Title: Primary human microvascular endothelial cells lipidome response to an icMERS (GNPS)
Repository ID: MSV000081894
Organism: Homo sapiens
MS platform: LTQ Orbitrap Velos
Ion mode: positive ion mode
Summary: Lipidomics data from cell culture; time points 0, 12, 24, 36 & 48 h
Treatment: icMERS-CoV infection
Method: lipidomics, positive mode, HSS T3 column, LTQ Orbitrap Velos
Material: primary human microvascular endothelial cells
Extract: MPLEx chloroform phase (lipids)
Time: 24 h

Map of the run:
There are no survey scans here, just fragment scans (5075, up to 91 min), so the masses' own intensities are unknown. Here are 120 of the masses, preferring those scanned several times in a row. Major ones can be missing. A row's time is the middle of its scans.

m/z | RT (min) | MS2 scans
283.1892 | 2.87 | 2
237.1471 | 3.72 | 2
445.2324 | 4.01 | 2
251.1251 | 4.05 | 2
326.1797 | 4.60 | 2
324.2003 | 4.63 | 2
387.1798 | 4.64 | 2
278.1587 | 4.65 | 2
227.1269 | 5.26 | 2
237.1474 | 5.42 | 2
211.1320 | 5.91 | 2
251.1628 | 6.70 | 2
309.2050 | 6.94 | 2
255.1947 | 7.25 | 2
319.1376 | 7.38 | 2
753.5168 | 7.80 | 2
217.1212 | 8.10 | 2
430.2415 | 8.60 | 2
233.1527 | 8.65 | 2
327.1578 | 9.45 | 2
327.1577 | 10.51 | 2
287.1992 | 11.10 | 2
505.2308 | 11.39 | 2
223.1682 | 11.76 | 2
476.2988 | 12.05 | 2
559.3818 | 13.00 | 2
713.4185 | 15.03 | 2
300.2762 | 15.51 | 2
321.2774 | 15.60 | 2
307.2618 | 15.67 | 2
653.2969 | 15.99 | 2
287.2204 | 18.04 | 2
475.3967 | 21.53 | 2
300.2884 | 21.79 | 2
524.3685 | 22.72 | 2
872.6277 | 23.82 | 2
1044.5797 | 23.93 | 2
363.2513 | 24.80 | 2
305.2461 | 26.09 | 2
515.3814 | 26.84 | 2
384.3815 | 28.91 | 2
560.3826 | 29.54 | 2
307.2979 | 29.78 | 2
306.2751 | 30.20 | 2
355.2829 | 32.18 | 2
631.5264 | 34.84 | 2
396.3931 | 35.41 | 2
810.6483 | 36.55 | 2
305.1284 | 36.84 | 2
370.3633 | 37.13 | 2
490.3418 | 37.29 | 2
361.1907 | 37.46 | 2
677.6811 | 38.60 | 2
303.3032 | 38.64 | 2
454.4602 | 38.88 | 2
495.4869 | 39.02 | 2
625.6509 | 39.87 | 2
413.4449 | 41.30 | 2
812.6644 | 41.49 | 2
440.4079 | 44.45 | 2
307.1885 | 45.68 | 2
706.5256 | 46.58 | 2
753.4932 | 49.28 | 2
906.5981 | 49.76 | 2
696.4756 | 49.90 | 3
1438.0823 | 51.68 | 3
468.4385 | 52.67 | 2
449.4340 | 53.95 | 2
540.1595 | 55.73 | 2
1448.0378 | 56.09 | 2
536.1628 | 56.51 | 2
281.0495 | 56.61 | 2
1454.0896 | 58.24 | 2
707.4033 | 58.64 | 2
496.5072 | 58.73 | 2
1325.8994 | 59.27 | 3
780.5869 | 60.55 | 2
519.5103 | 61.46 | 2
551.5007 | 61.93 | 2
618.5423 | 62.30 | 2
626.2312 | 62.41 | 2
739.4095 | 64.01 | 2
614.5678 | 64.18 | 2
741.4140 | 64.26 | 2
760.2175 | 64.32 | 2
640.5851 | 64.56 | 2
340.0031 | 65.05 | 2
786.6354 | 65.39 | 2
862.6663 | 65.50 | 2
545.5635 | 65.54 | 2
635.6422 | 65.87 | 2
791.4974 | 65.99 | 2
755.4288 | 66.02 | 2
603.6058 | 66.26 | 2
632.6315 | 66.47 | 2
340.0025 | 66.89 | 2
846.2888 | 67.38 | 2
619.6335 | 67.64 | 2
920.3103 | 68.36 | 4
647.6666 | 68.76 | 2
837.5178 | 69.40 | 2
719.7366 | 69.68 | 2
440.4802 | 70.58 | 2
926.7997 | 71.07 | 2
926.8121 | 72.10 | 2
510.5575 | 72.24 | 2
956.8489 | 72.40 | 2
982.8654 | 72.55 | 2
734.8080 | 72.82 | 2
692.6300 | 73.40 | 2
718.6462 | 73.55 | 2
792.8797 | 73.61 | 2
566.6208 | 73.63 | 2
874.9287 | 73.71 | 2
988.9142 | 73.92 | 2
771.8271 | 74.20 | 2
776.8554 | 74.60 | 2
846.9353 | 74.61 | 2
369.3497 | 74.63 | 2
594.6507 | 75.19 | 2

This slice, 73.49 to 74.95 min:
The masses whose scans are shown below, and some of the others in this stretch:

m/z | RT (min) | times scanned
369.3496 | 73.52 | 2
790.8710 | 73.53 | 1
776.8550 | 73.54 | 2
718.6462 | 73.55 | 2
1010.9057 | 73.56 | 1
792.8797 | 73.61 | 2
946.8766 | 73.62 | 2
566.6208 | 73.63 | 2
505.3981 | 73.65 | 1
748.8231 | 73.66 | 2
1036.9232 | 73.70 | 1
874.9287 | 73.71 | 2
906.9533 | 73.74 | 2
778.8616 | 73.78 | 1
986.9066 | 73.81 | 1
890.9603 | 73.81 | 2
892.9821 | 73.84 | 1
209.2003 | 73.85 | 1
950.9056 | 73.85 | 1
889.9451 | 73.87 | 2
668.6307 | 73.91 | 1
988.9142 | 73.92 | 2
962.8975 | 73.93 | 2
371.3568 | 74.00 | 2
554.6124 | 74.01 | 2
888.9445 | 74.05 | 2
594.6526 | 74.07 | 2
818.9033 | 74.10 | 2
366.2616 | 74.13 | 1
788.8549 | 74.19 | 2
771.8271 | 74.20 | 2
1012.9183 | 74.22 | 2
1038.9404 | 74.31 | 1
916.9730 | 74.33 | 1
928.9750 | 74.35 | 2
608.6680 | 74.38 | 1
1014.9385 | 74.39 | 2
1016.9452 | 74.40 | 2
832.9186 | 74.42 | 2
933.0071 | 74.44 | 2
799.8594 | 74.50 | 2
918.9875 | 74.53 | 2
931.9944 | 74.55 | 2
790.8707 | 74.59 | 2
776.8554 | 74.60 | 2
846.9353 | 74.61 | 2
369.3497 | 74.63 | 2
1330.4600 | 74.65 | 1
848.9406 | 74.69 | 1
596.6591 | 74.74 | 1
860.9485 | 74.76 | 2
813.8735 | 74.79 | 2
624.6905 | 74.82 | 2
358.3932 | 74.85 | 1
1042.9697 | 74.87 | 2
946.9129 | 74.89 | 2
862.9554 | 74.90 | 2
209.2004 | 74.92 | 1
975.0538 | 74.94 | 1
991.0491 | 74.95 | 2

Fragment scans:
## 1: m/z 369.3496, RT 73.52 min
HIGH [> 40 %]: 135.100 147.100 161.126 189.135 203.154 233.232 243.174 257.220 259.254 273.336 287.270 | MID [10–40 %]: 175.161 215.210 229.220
Composition C27H45+; not identified further. A better scan would help confirm this. Some main peaks are unassigned, so the spectrum may be mixed.

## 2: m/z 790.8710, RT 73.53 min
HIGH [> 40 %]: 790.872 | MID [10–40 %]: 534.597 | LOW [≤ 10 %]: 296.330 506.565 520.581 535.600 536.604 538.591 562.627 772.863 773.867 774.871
Tentatively N,N-dioctadecyloctadecan-1-amine oxide, CCCCCCCCCCCCCCCCCC[N+]([O-])(CCCCCCCCCCCCCCCCCC)CCCCCCCCCCCCCCCCCC or a related isomer (C54H111NO, [M+H]+). (p = 0.60).
Peak assignments:
790.872: C54H112NO+ (precursor)
772.863: C54H110N+ loss of H2O
562.627: C39H80N+
538.591: C36H76NO+
534.597: C37H76N+
520.581: C36H74N+
506.565: C35H72N+
296.330: C20H42N+

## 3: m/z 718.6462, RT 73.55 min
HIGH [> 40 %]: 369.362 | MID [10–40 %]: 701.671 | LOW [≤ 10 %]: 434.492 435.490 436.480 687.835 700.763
Ion formula probably C49H84NO2+. A better scan would help confirm this.

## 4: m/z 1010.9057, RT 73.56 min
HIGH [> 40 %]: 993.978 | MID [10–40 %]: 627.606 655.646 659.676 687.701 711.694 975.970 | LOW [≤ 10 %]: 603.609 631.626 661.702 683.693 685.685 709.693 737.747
Ion formula probably C65H120NO6+. Some main peaks are unassigned, so the spectrum may be mixed.

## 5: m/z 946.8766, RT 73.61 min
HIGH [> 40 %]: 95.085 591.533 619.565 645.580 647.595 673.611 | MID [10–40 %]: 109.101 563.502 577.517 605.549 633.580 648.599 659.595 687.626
Level 3: TG 57:2 | C60H112O6 | [M+NH4]+. Only the total of carbons and double bonds is known.
Peak assignments:
687.626: C45H83O4+
673.611: C44H81O4+
659.595: C43H79O4+
647.595: C42H79O4+
645.580: C42H77O4+
633.580: C41H77O4+
619.565: C40H75O4+
605.549: C39H73O4+
591.533: C38H71O4+
577.517: C37H69O4+
563.502: C36H67O4+
109.101: C8H13+
95.085: C7H11+

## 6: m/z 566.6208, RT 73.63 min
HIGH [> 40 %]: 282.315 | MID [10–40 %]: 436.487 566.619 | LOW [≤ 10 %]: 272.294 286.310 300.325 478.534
Composition C38H80NO+; not identified further. (p = 0.98). Class: Organonitrogen compounds.
Peak assignments:
566.619: C38H80NO+ (precursor)
478.534: C33H68N+ loss of C5H12O
436.487: C30H62N+
300.325: C19H42NO+
286.310: C18H40NO+
282.315: C19H40N+
272.294: C17H38NO+

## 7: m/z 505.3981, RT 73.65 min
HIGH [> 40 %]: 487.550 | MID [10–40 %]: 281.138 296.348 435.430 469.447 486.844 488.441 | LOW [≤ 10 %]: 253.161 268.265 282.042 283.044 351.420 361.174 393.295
Ion formula probably C30H53N2O4+. A better scan would help confirm this. Some main peaks are unassigned, so the spectrum may be mixed.

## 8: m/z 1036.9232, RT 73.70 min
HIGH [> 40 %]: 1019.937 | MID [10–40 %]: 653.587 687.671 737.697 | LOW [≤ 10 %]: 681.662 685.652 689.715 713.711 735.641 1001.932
Ion formula probably C67H122NO6+. Some main peaks are unassigned, so the spectrum may be mixed.

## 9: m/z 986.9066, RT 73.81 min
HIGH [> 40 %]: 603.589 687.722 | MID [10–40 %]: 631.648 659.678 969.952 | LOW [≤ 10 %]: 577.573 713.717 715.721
Ion formula probably C63H120NO6+.

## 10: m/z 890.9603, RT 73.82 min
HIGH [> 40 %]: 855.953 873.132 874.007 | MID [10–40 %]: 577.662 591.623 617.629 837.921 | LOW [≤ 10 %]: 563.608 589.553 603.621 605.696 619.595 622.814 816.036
Ion formula probably C60H124NO2+. A better scan would help confirm this.

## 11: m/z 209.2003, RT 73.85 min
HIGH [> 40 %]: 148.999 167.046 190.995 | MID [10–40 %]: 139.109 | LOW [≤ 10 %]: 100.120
Composition C13H25N2+; not identified further. A better scan would help confirm this. Some main peaks are unassigned, so the spectrum may be mixed.

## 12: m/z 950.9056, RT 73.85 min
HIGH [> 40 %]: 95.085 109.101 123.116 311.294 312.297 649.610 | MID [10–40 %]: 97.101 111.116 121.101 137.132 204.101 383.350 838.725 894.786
Ion formula probably C60H120NO6+.
Peak assignments:
649.610: C42H81O4+
383.350: C24H47O3+
311.294: C20H39O2+
204.101: C12H14NO2+
137.132: C10H17+
123.116: C9H15+
121.101: C9H13+
111.116: C8H15+
109.101: C8H13+
97.101: C7H13+
95.085: C7H11+

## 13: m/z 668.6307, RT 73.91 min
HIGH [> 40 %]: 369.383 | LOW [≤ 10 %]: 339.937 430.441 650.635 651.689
Ion formula probably C45H82NO2+.

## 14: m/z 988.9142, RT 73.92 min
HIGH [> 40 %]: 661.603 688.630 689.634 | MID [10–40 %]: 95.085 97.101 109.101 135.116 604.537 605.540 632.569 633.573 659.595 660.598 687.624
Ion formula probably C63H120NO6+. What was isolated is the M+2 isotope of that ion.

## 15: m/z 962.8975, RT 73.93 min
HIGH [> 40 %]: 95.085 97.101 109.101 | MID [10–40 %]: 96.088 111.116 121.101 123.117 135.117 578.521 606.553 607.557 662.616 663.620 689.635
Ion formula probably C61H118NO6+.

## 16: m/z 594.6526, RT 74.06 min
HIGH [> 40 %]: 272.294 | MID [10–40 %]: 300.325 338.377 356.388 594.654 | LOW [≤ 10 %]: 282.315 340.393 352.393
Composition C40H84NO+; not identified further. (p = 0.97). Class: Organonitrogen compounds.
Peak assignments:
594.654: C40H84NO+ (precursor)
356.388: C23H50NO+
352.393: C24H50N+
340.393: C23H50N+
338.377: C23H48N+
300.325: C19H42NO+
282.315: C19H40N+
272.294: C17H38NO+

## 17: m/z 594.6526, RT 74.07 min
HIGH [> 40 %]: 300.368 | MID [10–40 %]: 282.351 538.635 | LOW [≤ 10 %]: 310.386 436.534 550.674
Composition C40H84NO+; not identified further. A better scan would help confirm this. Some main peaks are unassigned, so the spectrum may be mixed.

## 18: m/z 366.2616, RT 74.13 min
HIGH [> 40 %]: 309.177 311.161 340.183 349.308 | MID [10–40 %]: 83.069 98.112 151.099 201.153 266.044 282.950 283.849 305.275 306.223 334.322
Ion formula probably C21H36NO4+. A better scan would help confirm this.

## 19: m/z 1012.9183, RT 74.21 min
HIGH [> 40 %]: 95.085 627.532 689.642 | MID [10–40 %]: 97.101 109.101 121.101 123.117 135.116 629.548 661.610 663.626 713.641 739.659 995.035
Lipid: TG 62:4 (C65H118O6, [M+NH4]+).
Peak assignments:
739.659: C49H87O4+
713.641: C47H85O4+
689.642: C45H85O4+
663.626: C43H83O4+
661.610: C43H81O4+
629.548: C41H73O4+
627.532: C41H71O4+
135.116: C10H15+
123.117: C9H15+
121.101: C9H13+
109.101: C8H13+
97.101: C7H13+
95.085: C7H11+

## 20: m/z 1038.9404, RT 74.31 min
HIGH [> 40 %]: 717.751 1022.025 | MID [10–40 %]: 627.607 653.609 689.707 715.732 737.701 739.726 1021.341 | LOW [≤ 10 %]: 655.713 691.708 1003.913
Ion formula probably C67H124NO6+. A better scan would help confirm this.

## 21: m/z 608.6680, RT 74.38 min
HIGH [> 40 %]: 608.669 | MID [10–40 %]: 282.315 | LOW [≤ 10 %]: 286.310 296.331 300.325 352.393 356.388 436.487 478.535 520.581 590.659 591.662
Ion formula probably C41H86NO+. A better scan would help confirm this. (p = 0.73).
Peak assignments:
608.669: C41H86NO+ (precursor)
590.659: C41H84N+ loss of H2O
520.581: C36H74N+ loss of C5H12O
478.535: C33H68N+
436.487: C30H62N+
356.388: C23H50NO+
352.393: C24H50N+
300.325: C19H42NO+
296.331: C20H42N+
286.310: C18H40NO+
282.315: C19H40N+

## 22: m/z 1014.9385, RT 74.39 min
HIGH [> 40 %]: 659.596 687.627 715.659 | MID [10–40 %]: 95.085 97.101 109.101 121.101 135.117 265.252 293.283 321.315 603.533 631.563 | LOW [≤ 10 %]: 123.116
Lipid: TG 62:3 (C65H120O6, [M+NH4]+).
Peak assignments:
715.659: C47H87O4+
687.627: C45H83O4+
659.596: C43H79O4+
631.563: C41H75O4+
603.533: C39H71O4+
321.315: C22H41O+
293.283: C20H37O+
265.252: C18H33O+
135.117: C10H15+
123.116: C9H15+
121.101: C9H13+
109.101: C8H13+
97.101: C7H13+
95.085: C7H11+

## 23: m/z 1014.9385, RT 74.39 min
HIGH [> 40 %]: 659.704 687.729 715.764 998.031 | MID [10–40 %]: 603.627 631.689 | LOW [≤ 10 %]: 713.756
Ion formula probably C65H124NO6+. A better scan would help confirm this. (p = 0.74).
Peak assignments:
715.764: C50H99O+
659.704: C46H91O+

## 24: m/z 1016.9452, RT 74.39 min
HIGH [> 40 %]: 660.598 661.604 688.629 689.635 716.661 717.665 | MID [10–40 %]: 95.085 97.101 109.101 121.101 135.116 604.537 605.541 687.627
Ion formula probably C65H124NO6+. What was isolated is the M+2 isotope of that ion.

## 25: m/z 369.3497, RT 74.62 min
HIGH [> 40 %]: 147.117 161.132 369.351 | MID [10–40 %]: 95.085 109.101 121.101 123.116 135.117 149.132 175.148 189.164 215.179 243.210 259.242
Composition C27H45+; not identified further. (p = 1.00). Class: Steroids and steroid derivatives.
Peak assignments:
369.351: C27H45+ (precursor)
259.242: C19H31+
243.210: C18H27+
215.179: C16H23+
189.164: C14H21+
175.148: C13H19+
161.132: C12H17+
149.132: C11H17+
147.117: C11H15+
135.117: C10H15+
123.116: C9H15+
121.101: C9H13+
109.101: C8H13+
95.085: C7H11+

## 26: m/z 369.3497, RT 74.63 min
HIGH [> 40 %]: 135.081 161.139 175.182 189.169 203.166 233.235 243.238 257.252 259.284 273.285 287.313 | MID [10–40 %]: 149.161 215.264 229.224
Composition C27H45+; not identified further. A better scan would help confirm this. Some main peaks are unassigned, so the spectrum may be mixed.

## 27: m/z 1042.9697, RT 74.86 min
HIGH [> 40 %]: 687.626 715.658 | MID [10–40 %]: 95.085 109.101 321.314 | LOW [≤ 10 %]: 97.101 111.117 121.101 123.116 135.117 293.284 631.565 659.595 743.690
Likely formula C67H124O6 ([M+NH4]+, ion C67H128NO6+). (p = 0.99). Class: Glycerolipids.
Peak assignments:
743.690: C49H91O4+
715.658: C47H87O4+
687.626: C45H83O4+
659.595: C43H79O4+
631.565: C41H75O4+
321.314: C22H41O+
293.284: C20H37O+
135.117: C10H15+
123.116: C9H15+
121.101: C9H13+
111.117: C8H15+
109.101: C8H13+
97.101: C7H13+
95.085: C7H11+

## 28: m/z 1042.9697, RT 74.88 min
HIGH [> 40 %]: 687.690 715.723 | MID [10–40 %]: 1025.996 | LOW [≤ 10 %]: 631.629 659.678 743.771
Composition C67H128NO6+; not identified further. A better scan would help confirm this.

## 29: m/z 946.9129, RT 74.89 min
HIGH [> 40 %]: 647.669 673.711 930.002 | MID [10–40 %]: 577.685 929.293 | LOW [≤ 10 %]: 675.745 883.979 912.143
Ion formula probably C61H120NO5+. A better scan would help confirm this.

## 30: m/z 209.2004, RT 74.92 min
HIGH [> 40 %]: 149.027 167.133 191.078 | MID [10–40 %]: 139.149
Composition C13H25N2+; not identified further. A better scan would help confirm this. Some main peaks are unassigned, so the spectrum may be mixed.

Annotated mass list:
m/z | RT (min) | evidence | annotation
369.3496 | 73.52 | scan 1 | probably C27H45+ (the spectrum may be mixed)
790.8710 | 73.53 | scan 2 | tentatively N,N-dioctadecyloctadecan-1-amine oxide or an isomer, C54H111NO [M+H]+, usually a lab contaminant
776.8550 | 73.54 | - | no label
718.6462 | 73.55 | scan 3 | tentatively C49H84NO2+
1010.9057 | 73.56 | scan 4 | tentatively C65H120NO6+ (the spectrum may be mixed)
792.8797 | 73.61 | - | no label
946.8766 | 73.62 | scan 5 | TG 57:2, C60H112O6 [M+NH4]+
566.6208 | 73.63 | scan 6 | C38H80NO+
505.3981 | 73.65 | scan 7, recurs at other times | tentatively C30H53N2O4+ (the spectrum may be mixed) (perhaps background, or a peak's tail)
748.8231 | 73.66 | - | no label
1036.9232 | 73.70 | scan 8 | tentatively C67H122NO6+ (the spectrum may be mixed)
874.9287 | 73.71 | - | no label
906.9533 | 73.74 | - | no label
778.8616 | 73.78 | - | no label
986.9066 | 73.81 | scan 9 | tentatively C63H120NO6+
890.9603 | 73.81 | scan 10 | tentatively C60H124NO2+
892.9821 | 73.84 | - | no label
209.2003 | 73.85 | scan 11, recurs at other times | probably C13H25N2+ (the spectrum may be mixed) (perhaps background, or a peak's tail)
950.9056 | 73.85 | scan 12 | tentatively C60H120NO6+
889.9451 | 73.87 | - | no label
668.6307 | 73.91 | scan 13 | tentatively C45H82NO2+
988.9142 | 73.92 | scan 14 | perhaps an isotope peak of C63H120NO6+
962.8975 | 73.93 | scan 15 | perhaps an isotope peak of C61H118NO6+
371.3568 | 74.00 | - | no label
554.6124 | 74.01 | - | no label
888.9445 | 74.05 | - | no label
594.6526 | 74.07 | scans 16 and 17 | C40H84NO+
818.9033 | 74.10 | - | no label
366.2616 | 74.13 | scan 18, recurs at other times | tentatively C21H36NO4+ (perhaps background, or a peak's tail)
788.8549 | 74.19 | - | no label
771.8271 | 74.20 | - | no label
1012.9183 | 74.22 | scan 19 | TG 62:4, C65H118O6 [M+NH4]+
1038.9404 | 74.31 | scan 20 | tentatively C67H124NO6+
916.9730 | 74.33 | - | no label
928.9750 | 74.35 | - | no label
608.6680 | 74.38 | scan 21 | tentatively C41H86NO+
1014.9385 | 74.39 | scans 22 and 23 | TG 62:3, C65H120O6 [M+NH4]+
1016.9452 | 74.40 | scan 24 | perhaps an isotope peak of C65H124NO6+
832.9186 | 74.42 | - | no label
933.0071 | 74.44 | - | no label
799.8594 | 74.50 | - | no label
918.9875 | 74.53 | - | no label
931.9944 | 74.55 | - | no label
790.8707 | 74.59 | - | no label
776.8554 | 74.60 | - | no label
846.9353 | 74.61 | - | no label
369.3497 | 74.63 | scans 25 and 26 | C27H45+
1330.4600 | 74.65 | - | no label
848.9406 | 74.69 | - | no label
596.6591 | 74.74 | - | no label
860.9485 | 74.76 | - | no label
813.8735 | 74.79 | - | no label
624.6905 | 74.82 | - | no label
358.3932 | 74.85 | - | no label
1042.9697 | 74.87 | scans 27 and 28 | probably C67H124O6 [M+NH4]+
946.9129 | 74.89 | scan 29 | tentatively C61H120NO5+
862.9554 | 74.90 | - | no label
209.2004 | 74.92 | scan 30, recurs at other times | probably C13H25N2+ (the spectrum may be mixed) (perhaps background, or a peak's tail)
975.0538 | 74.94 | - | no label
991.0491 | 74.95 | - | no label